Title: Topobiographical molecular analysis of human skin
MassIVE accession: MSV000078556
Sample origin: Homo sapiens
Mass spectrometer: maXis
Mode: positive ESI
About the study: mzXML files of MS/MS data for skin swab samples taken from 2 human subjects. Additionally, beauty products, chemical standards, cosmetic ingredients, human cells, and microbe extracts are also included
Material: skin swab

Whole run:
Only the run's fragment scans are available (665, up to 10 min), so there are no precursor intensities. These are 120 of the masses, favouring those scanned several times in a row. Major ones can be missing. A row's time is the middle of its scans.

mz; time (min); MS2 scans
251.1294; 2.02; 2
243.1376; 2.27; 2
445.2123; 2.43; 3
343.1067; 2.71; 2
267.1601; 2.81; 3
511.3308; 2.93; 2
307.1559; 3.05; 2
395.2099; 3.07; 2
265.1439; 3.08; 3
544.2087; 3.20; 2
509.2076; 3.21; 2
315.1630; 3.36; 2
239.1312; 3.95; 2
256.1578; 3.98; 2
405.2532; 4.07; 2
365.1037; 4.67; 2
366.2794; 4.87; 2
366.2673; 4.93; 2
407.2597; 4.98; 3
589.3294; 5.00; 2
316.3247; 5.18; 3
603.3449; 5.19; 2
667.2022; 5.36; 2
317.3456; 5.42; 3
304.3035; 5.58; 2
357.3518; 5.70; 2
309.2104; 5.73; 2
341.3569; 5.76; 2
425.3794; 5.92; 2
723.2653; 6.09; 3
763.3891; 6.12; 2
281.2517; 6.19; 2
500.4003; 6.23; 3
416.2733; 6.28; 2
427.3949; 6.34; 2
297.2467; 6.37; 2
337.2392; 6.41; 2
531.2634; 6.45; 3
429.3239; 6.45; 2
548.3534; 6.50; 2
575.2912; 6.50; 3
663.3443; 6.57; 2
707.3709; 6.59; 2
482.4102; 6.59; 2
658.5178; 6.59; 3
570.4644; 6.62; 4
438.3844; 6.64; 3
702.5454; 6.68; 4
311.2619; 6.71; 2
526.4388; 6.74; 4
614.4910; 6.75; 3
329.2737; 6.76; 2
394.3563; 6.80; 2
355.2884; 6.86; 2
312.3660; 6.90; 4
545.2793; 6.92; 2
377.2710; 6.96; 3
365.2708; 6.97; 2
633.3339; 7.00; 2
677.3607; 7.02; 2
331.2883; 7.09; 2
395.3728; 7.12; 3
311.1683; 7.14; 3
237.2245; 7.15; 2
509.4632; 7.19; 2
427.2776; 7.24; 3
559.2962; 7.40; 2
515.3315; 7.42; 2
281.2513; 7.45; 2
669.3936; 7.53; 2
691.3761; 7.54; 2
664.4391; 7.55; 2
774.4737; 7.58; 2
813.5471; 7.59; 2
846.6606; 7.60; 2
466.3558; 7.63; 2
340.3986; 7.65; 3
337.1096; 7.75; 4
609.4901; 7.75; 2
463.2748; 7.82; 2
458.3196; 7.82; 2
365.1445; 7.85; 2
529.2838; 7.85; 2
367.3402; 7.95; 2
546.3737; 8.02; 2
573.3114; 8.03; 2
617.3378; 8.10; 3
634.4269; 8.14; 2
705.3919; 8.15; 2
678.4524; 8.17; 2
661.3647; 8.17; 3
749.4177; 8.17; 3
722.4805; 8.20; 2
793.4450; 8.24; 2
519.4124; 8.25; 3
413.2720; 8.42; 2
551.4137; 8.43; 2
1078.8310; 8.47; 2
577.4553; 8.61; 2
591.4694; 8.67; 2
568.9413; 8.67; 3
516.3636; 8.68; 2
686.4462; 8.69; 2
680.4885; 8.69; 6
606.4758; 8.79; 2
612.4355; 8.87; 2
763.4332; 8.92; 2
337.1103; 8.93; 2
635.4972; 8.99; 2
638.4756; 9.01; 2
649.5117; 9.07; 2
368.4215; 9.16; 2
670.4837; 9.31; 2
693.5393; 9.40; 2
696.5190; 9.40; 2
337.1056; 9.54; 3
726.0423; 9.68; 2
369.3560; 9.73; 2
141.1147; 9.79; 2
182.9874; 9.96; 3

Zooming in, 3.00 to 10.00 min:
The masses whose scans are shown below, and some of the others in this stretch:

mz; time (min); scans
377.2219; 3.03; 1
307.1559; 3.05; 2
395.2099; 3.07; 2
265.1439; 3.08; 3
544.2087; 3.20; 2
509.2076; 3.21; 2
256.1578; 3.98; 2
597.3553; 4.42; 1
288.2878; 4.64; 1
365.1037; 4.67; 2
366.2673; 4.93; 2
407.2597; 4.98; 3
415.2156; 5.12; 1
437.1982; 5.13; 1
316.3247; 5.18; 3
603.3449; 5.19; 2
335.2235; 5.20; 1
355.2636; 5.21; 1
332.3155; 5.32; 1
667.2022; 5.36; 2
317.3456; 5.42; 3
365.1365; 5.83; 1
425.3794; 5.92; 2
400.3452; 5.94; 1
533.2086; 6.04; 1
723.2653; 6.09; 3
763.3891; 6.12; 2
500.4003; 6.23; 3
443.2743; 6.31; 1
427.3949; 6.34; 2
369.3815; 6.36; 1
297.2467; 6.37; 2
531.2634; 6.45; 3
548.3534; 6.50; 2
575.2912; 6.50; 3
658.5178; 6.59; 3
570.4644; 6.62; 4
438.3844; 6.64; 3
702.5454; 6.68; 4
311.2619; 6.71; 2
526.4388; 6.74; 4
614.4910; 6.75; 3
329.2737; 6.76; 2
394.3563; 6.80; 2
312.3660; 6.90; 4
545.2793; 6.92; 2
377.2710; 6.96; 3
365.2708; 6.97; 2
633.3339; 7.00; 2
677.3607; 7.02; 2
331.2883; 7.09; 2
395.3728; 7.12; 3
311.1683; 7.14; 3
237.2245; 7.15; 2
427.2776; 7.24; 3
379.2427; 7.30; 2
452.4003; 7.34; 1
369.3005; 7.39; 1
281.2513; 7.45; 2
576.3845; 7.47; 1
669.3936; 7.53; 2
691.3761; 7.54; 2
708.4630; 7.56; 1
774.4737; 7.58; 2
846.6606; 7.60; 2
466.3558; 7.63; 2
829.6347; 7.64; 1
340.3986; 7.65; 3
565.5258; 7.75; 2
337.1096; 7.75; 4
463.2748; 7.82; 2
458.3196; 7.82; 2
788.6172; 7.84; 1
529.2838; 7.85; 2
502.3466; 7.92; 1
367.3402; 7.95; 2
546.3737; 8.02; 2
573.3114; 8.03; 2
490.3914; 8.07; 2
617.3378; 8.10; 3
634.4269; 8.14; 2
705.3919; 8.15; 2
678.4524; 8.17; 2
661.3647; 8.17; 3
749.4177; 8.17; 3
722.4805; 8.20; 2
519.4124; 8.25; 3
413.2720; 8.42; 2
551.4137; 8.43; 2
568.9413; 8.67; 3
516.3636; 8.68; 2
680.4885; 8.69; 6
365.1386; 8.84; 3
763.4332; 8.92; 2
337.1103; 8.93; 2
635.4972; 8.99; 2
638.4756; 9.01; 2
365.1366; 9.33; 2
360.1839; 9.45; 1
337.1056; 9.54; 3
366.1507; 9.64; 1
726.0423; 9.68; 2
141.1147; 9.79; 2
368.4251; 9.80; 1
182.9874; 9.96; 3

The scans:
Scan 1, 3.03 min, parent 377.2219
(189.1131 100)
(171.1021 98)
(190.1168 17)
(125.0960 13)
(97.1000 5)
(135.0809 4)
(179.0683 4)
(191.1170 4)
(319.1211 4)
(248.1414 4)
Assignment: Composition C18H33O8+; not identified further.
Peak assignments: m/z 97.1000 C7H13+; m/z 125.0960 C8H13O+; m/z 171.1021 C9H15O3+; m/z 189.1131 C9H17O4+ (loss of C9H16O4)

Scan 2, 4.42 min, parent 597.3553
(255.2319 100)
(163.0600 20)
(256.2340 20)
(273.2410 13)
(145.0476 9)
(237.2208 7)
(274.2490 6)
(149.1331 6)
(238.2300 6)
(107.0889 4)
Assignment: Ion C28H53O13+, likely [M+H]+ of C28H52O13; structure open.
Peak assignments: m/z 145.0476 C6H9O4+; m/z 149.1331 C11H17+; m/z 163.0600 C6H11O5+; m/z 237.2208 C16H29O+; m/z 255.2319 C16H31O2+; m/z 273.2410 C16H33O3+

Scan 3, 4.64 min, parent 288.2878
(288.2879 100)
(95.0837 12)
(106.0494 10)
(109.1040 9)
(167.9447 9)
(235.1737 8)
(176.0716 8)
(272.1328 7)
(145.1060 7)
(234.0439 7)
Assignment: Best ion formula, uncertain: C17H38NO2+. This scan alone may not settle the call.

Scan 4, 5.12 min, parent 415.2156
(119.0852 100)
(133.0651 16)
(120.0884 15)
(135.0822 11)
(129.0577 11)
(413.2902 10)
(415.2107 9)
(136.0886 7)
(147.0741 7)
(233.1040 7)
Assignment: Best ion formula, uncertain: C22H28FN4O3+. This scan alone may not settle the call.
Peak assignments: m/z 135.0822 C6H12FO2+; m/z 147.0741 C5H11N2O3+; m/z 415.2107 precursor

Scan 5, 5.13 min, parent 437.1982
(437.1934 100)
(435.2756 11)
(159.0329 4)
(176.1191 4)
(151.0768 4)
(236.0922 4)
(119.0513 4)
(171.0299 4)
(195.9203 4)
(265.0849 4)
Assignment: Best ion formula, uncertain: C22H27FN4NaO3+. Another ion of the same compound would help confirm this.
Peak assignments: m/z 119.0513 C5H8FO2+; m/z 151.0768 C6H12FO3+; m/z 437.1934 precursor

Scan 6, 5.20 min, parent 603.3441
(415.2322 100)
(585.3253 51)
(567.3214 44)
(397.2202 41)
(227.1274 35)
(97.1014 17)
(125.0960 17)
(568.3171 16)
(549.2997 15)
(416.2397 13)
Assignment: Best ion formula, uncertain: C30H51O12+.
Peak assignments: m/z 97.1014 C7H13+; m/z 125.0960 C8H13O+; m/z 227.1274 C12H19O4+; m/z 397.2202 C21H33O7+; m/z 415.2322 C21H35O8+ (loss of C9H16O4); m/z 549.2997 C30H45O9+ (loss of 3 H2O); m/z 585.3253 C30H49O11+ (loss of H2O)

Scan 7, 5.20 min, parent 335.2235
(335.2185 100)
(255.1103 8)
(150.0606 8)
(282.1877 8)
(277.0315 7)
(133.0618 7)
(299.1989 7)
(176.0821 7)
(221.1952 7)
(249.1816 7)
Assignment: Best ion formula, uncertain: C20H31O4+. This scan alone may not settle the call.

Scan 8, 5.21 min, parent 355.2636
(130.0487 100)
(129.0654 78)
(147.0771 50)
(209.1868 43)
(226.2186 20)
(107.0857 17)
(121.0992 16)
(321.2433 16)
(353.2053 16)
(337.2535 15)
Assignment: Best ion formula, uncertain: C24H35O2+. The call may need more than this one scan. Some main peaks are unassigned, so the spectrum may be mixed.

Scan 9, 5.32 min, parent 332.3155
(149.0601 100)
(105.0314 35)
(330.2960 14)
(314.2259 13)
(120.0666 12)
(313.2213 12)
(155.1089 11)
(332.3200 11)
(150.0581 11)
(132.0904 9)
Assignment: Best ion formula, uncertain: C19H42NO3+. This scan alone may not settle the call.

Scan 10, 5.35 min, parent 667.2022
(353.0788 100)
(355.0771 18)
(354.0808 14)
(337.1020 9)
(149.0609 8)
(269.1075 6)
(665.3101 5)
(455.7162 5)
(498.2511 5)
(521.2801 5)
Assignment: Best ion formula, uncertain: C32H36NaO14+. This scan alone may not settle the call.

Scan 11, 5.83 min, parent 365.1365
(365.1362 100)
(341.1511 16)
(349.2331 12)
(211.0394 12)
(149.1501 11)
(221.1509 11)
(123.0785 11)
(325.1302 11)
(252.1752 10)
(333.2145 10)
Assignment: Composition C20H22NaO5+; not identified further. Another ion of the same compound would help confirm this.

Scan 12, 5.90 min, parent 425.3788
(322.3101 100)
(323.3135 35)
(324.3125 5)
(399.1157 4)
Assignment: Tentatively CCCCCCCCC=CCCCCCCCC(=O)NCCC[N+](C)(C)CC(=O)[O-] or a related isomer (C25H48N2O3, [M+H]+).
Peak assignments: m/z 322.3101 C21H40NO+ (loss of C4H9NO2)

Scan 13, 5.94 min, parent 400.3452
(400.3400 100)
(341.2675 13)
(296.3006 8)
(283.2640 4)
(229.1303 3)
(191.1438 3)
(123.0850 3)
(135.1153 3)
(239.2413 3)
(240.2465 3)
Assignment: Best ion formula, uncertain: C23H46NO4+.

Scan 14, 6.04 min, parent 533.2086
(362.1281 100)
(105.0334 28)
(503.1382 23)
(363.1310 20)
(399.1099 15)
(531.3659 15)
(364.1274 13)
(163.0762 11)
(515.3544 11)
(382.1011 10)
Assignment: [M+H]+ of C26H25FN8O4, probably C#CCN(Cc1cc2c(=O)[nH]c(C)nc2cc1C)c1ccc(C(=O)NC(CCc2nn[nH]n2)C(=O)O)c(F)c1.
Candidates for C26H25FN8O4 [M+H]+, with the chance of each: C#CCN(Cc1cc2c(=O)[nH]c(C)nc2cc1C)c1ccc(C(=O)NC(CCc2nn[nH]n2)C(=O)O)c(F)c1, p=0.77; none of these, p=0.23

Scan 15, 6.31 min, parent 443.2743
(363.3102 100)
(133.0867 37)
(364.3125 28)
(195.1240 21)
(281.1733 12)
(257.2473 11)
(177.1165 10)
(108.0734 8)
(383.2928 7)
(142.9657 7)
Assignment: Tentatively CCCCCCCCCCCCOCCOCCOCCOCCOP(=O)(O)O or a related isomer (C20H43O8P, [M+H]+). This scan alone may not settle the call.
Peak assignments: m/z 133.0867 C6H13O3+; m/z 257.2473 C16H33O2+ (loss of C4H11O6P); m/z 363.3102 C20H43O5+ (loss of HPO3)

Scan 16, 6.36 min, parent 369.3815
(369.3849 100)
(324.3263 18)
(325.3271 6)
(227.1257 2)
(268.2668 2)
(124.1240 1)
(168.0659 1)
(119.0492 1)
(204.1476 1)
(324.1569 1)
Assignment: [M+H]+ of C23H48N2O; probably Stearamidopropyl dimethylamine, CCCCCCCCCCCCCCCCCC(=O)NCCCN(C)C or a near isomer. This scan alone may not settle the call.
Peak assignments: m/z 324.3263 C21H42NO+ (loss of C2H7N); m/z 369.3849 precursor

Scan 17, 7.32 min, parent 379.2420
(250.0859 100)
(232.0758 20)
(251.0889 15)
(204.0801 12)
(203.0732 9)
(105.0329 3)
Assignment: [M+NH4]+ of C24H27NO2, probably Octocrylene, CCCCC(CC)COC(=O)C(C#N)=C(c1ccccc1)c1ccccc1. Class: Benzene and substituted derivatives.
Peak assignments: m/z 204.0801 C15H10N+ from *C(C#N)=C(c1ccccc1)c1ccccc1; m/z 250.0859 C16H12NO2+ from *OC(=O)C(C#N)=C(c1ccccc1)c1ccccc1
Candidates for C24H27NO2 [M+NH4]+, with the chance of each: Octocrylene, CCCCC(CC)COC(=O)C(C#N)=C(c1ccccc1)c1ccccc1, p=0.76; octan-2-yl 2-cyano-3,3-diphenylprop-2-enoate, CCCCCCC(C)OC(=O)C(C#N)=C(c1ccccc1)c1ccccc1, p=0.04; none of these, p=0.20

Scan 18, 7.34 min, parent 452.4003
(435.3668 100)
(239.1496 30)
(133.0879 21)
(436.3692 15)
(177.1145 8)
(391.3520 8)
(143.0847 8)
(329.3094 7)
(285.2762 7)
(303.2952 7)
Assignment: Composition C24H54NO6+; not identified further. Class: Organooxygen compounds.
Peak assignments: m/z 143.0847 C11H11+; m/z 239.1496 C10H23O6+; m/z 435.3668 C24H51O6+ (loss of NH3)

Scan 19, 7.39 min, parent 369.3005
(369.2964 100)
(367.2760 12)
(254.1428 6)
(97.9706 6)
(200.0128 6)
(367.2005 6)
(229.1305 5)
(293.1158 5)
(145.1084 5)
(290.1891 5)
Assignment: Best ion formula, uncertain: C22H41O4+. This scan alone may not settle the call.

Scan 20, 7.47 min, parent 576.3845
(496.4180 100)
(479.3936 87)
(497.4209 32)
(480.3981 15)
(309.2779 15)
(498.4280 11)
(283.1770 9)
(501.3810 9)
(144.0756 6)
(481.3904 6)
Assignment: Best ion formula, uncertain: C26H58NO10S+.

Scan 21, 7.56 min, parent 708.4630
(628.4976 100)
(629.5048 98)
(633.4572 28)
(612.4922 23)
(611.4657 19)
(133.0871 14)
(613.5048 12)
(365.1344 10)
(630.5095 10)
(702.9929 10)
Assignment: Best ion formula, uncertain: C34H71KNO11+. Another ion of the same compound would help confirm this.

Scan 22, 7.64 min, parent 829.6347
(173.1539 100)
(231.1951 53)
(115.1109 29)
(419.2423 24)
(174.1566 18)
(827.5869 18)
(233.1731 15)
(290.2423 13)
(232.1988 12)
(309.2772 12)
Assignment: Best ion formula, uncertain: C42H89N2O13+. Another ion of the same compound would help confirm this.
Peak assignments: m/z 115.1109 C7H15O+; m/z 173.1539 C10H21O2+; m/z 231.1951 C13H27O3+; m/z 233.1731 C12H25O4+; m/z 309.2772 C20H37O2+

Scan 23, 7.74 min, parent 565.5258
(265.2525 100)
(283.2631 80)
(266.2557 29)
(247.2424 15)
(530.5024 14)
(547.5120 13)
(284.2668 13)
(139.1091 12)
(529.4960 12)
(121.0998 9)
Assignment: Composition C36H69O4+; not identified further.
Peak assignments: m/z 121.0998 C9H13+; m/z 139.1091 C9H15O+; m/z 247.2424 C18H31+; m/z 265.2525 C18H33O+; m/z 283.2631 C18H35O2+; m/z 529.4960 C36H65O2+ (loss of 2 H2O)

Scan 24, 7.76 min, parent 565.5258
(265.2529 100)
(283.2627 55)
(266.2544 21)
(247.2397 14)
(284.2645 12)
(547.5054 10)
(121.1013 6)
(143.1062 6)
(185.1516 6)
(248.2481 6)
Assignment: Composition C36H69O4+; not identified further.
Peak assignments: m/z 121.1013 C9H13+; m/z 143.1062 C8H15O2+; m/z 185.1516 C11H21O2+; m/z 247.2397 C18H31+; m/z 265.2529 C18H33O+; m/z 283.2627 C18H35O2+; m/z 547.5054 C36H67O3+ (loss of H2O)

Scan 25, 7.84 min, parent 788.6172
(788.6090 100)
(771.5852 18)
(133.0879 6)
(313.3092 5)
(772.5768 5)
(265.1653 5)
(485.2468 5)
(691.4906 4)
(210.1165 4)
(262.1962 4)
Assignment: A weak lead: PC 36:1, C44H86NO8P, [M+H]+. This scan alone may not settle the call.
Peak assignments: m/z 313.3092 C20H41O2+; m/z 771.5852 C44H84O8P+ (loss of NH3); m/z 772.5768 C43H83NO8P+ (loss of CH4); m/z 788.6090 precursor

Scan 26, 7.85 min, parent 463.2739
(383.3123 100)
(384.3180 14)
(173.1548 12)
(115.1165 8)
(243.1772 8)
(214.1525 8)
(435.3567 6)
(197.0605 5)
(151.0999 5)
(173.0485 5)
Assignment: Ion C21H44NaO7S+, likely [M+Na]+ of C21H44O7S; structure open. This scan alone may not settle the call.
Peak assignments: m/z 243.1772 C14H27OS+; m/z 383.3123 C21H44NaO4+ (loss of SO3)
Candidates for C21H44O7S [M+Na]+, with the chance of each: 2-[2-(2-pentadecoxyethoxy)ethoxy]ethyl hydrogen sulfate, CCCCCCCCCCCCCCCOCCOCCOCCOS(=O)(=O)O, p=0.43; none of these, p=0.57

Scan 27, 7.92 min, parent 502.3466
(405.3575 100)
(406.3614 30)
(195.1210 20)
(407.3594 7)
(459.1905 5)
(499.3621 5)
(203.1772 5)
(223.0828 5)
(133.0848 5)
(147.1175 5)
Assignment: Tentatively CCCCCCCCCCCCCCCOCCOCCOCCOCCOS(=O)(=O)O or a related isomer (C23H48O8S, [M+NH4]+).
Peak assignments: m/z 133.0848 C6H13O3+; m/z 203.1772 C15H23+; m/z 405.3575 C23H49O5+ (loss of H3NO3S)

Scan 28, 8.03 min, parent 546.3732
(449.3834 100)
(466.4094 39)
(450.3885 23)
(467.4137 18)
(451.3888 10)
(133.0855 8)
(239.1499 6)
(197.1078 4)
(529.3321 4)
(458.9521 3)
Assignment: Tentatively CCCCCCCCCCCCCCCOCCOCCOCCOCCOCCOS(=O)(=O)O or a related isomer (C25H52O9S, [M+NH4]+).
Peak assignments: m/z 133.0855 C6H13O3+; m/z 449.3834 C25H53O6+ (loss of H3NO3S)

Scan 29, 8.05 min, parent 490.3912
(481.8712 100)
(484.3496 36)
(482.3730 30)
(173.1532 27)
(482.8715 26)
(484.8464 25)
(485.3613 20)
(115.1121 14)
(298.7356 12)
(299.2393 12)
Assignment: Best ion formula, uncertain: C30H52NO4+. This scan alone may not settle the call. Some main peaks are unassigned, so the spectrum may be mixed.

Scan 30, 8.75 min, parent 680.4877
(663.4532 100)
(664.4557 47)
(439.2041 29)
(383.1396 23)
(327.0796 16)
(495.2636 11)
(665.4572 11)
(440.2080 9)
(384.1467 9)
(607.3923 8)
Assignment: [M+NH4]+ of C42H63O4P, probably Tris(2,4-di-tert-butylphenyl)phosphate, CC(C)(C)c1ccc(OP(=O)(Oc2ccc(C(C)(C)C)cc2C(C)(C)C)Oc2ccc(C(C)(C)C)cc2C(C)(C)C)c(C(C)(C)C)c1.
Peak assignments: m/z 383.1396 C22H24O4P+; m/z 439.2041 C26H32O4P+; m/z 495.2636 C30H40O4P+ (loss of C12H27N); m/z 607.3923 C38H56O4P+ (loss of C4H11N); m/z 663.4532 C42H64O4P+ (loss of NH3)
Candidates for C42H63O4P [M+NH4]+, with the chance of each: Tris(2,4-di-tert-butylphenyl)phosphate, CC(C)(C)c1ccc(OP(=O)(Oc2ccc(C(C)(C)C)cc2C(C)(C)C)Oc2ccc(C(C)(C)C)cc2C(C)(C)C)c(C(C)(C)C)c1, p=0.84; none of these, p=0.16

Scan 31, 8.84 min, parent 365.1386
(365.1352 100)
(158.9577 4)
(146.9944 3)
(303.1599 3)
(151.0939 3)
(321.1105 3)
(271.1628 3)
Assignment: Best ion formula, uncertain: C20H22NaO5+. This scan alone may not settle the call.

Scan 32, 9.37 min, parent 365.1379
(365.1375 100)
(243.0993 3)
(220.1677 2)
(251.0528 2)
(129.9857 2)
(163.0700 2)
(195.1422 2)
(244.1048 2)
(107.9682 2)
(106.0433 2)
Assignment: Best ion formula, uncertain: C20H22NaO5+. This scan alone may not settle the call.

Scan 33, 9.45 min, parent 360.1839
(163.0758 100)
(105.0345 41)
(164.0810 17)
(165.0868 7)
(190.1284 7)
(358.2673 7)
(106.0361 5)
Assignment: [M+NH4]+ of C20H22O5; probably Di(propylene glycol) dibenzoate, CC(COCC(C)OC(=O)c1ccccc1)OC(=O)c1ccccc1 or a near isomer.
Peak assignments: m/z 105.0345 C7H5O+; m/z 163.0758 C10H11O2+ (loss of C10H15NO3)
Candidates for C20H22O5 [M+NH4]+, with the chance of each: Di(propylene glycol) dibenzoate, CC(COCC(C)OC(=O)c1ccccc1)OC(=O)c1ccccc1, p=0.34; 2-(2-benzoyloxypropoxy)propyl benzoate, CC(COC(=O)c1ccccc1)OCC(C)OC(=O)c1ccccc1, p=0.14; 2-(1-benzoyloxypropan-2-yloxy)propyl benzoate, CC(COC(=O)c1ccccc1)OC(C)COC(=O)c1ccccc1, p=0.06; 3-(3-benzoyloxypropoxy)propyl benzoate, O=C(OCCCOCCCOC(=O)c1ccccc1)c1ccccc1, p=0.04; none of these, p=0.42

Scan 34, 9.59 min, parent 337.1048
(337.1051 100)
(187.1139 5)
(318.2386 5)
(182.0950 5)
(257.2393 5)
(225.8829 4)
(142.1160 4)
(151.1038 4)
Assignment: Composition C18H18NaO5+; not identified further. Another ion of the same compound would help confirm this.

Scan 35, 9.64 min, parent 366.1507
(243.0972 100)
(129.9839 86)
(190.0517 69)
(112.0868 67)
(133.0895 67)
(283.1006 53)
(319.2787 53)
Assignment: Best ion formula, uncertain: C16H25NNaO7+. Another ion of the same compound would help confirm this.
Peak assignments: m/z 243.0972 C13H16NaO3+ (loss of C3H9NO4)

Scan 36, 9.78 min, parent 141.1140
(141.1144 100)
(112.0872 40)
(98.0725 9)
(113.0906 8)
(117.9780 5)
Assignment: [M+H]+ of C6H12N4; best candidate, uncertain: Methenamine, C1N2CN3CN1CN(C2)C3.
Peak assignments: m/z 98.0725 C4H8N3+ (loss of C2H5N); m/z 112.0872 C5H10N3+ (loss of CH3N); m/z 141.1144 precursor
Candidates for C6H12N4 [M+H]+, with the chance of each: Methenamine, C1N2CN3CN1CN(C2)C3, p=0.61; 1,3,5-triazatricyclo[3.3.1.03,7]nonan-7-amine, NC12CN3CN(CN1C3)C2, p=0.07; 1,3,5,7-tetrazatricyclo[5.1.1.13,5]decane, C1N2CN1CN1CN(C1)C2, p=0.04; none of these, p=0.28

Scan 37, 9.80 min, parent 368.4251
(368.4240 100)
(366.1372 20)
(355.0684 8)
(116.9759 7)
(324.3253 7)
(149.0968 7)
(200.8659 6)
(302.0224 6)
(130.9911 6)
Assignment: Best ion formula, uncertain: C25H54N+.

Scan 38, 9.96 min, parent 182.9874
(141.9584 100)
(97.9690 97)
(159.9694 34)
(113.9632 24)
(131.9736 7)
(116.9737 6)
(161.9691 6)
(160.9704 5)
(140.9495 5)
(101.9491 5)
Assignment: Reads as inorganic or metal-containing ion.

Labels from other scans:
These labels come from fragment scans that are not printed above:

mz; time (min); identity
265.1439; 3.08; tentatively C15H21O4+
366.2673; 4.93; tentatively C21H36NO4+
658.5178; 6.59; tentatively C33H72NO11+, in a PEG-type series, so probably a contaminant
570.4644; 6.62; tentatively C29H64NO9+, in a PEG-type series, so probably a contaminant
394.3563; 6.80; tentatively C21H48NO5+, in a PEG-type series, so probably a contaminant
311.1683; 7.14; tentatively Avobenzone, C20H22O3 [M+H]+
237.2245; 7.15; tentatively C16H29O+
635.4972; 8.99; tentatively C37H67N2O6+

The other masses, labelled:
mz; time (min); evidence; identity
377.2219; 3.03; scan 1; C18H33O8+
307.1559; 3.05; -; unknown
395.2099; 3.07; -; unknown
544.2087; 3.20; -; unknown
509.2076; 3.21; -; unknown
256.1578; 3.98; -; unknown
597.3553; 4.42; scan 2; probably C28H52O13 [M+H]+
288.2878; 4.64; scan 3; tentatively C17H38NO2+
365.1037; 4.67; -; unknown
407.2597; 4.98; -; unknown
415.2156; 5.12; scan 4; tentatively C22H28FN4O3+
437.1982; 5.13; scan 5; tentatively C22H27FN4NaO3+
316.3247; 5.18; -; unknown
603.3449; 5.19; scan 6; tentatively C30H51O12+
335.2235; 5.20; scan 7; tentatively C20H31O4+
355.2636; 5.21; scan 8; tentatively C24H35O2+ (the spectrum may be mixed)
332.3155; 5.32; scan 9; tentatively C19H42NO3+
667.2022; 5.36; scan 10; tentatively C32H36NaO14+
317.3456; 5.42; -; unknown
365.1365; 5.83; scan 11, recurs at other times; probably C20H22NaO5+ (perhaps background, or a peak's tail)
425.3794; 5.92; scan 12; tentatively CCCCCCCCC=CCCCCCCCC(=O)NCCC[N+](C)(C)CC(=O)[O-] or an isomer, C25H48N2O3 [M+H]+, usually a lab contaminant
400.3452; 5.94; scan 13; tentatively C23H46NO4+
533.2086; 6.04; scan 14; likely C#CCN(Cc1cc2c(=O)[nH]c(C)nc2cc1C)c1ccc(C(=O)NC(CCc2nn[nH]n2)C(=O)O)c(F)c1, C26H25FN8O4 [M+H]+
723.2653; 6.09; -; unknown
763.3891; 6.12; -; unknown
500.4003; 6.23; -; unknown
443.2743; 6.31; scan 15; tentatively CCCCCCCCCCCCOCCOCCOCCOCCOP(=O)(O)O or an isomer, C20H43O8P [M+H]+, usually a lab contaminant
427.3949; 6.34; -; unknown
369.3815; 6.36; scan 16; likely Stearamidopropyl dimethylamine or an isomer, C23H48N2O [M+H]+, usually a lab contaminant
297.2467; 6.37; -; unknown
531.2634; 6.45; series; likely an ethoxylated polymer, in a series with steps of C2H4O
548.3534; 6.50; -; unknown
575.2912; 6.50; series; likely an ethoxylated polymer, in a series with steps of C2H4O
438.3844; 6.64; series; likely an ethoxylated polymer, in a series with steps of C2H4O
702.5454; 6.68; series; likely an ethoxylated polymer, in a series with steps of C2H4O
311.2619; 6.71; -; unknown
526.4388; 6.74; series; likely an ethoxylated polymer, in a series with steps of C2H4O
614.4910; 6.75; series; likely an ethoxylated polymer, in a series with steps of C2H4O
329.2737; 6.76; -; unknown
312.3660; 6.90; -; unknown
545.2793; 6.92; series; likely an ethoxylated polymer, in a series with steps of C2H4O
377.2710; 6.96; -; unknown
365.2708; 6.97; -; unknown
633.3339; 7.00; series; likely an ethoxylated polymer, in a series with steps of C2H4O
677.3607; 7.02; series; likely an ethoxylated polymer, in a series with steps of C2H4O
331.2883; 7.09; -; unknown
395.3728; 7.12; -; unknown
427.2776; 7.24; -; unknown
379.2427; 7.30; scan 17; likely Octocrylene, C24H27NO2 [M+NH4]+, usually a lab contaminant
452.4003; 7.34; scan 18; C24H54NO6+
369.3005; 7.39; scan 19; tentatively C22H41O4+
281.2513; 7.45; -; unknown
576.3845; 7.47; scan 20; tentatively C26H58NO10S+, in a PEG-type series, so probably a contaminant
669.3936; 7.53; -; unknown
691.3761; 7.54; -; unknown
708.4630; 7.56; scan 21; tentatively C34H71KNO11+, in a PEG-type series, so probably a contaminant
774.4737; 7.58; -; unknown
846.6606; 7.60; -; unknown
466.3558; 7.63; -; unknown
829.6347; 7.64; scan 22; tentatively C42H89N2O13+
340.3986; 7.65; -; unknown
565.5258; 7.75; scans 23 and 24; C36H69O4+
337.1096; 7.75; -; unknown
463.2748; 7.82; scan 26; probably C21H44O7S [M+Na]+
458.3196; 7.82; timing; probably [M+NH4]+ of the molecule that gives 463.2748 (C21H44O7S)
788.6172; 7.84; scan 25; tentatively PC 36:1, C44H86NO8P [M+H]+
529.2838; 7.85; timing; probably [M+2Na-H]+ of the molecule that gives 502.3466 (tentatively CCCCCCCCCCCCCCCOCCOCCOCCOCCOS(=O)(=O)O or an isomer), usually a lab contaminant
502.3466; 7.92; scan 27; tentatively CCCCCCCCCCCCCCCOCCOCCOCCOCCOS(=O)(=O)O or an isomer, C23H48O8S [M+NH4]+, usually a lab contaminant
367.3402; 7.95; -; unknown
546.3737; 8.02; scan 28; tentatively CCCCCCCCCCCCCCCOCCOCCOCCOCCOCCOS(=O)(=O)O or an isomer, C25H52O9S [M+NH4]+, usually a lab contaminant
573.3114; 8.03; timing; probably [M+2Na-H]+ of the molecule that gives 546.3737 (tentatively CCCCCCCCCCCCCCCOCCOCCOCCOCCOCCOS(=O)(=O)O or an isomer), usually a lab contaminant
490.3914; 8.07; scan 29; tentatively C30H52NO4+ (the spectrum may be mixed)
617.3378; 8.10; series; likely an ethoxylated polymer, in a series with steps of C2H4O
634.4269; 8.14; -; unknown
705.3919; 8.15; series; likely an ethoxylated polymer, in a series with steps of C2H4O
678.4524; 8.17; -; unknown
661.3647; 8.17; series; likely an ethoxylated polymer, in a series with steps of C2H4O
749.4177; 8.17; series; likely an ethoxylated polymer, in a series with steps of C2H4O
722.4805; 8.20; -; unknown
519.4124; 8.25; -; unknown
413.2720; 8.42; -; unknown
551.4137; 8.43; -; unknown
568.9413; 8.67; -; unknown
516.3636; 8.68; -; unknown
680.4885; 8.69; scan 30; likely Tris(2,4-di-tert-butylphenyl)phosphate, C42H63O4P [M+NH4]+, usually a lab contaminant
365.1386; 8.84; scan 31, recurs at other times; tentatively C20H22NaO5+ (perhaps background, or a peak's tail)
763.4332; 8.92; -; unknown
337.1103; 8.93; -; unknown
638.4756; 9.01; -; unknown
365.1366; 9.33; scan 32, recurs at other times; tentatively C20H22NaO5+ (perhaps background, or a peak's tail)
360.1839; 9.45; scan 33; likely Di(propylene glycol) dibenzoate or an isomer, C20H22O5 [M+NH4]+, usually a lab contaminant
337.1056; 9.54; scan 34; probably C18H18NaO5+
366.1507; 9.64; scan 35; tentatively C16H25NNaO7+
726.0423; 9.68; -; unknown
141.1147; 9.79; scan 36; tentatively Methenamine, C6H12N4 [M+H]+, usually a lab contaminant
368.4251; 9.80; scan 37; tentatively C25H54N+
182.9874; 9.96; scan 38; probably an inorganic or metal-containing ion

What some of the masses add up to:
- At 7.82 min, 2 masses probably come from one molecule, C21H44O7S: 463.2748 [M+Na]+ and 458.3196 [M+NH4]+.
- At 7.92 min, 2 masses probably come from one molecule, tentatively CCCCCCCCCCCCCCCOCCOCCOCCOCCOS(=O)(=O)O or an isomer (C23H48O8S), usually a lab contaminant: 502.3466 [M+NH4]+ and 529.2838 [M+2Na-H]+.
- At 8.02 min, 2 masses probably come from one molecule, tentatively CCCCCCCCCCCCCCCOCCOCCOCCOCCOCCOS(=O)(=O)O or an isomer (C25H52O9S), usually a lab contaminant: 546.3737 [M+NH4]+ and 573.3114 [M+2Na-H]+.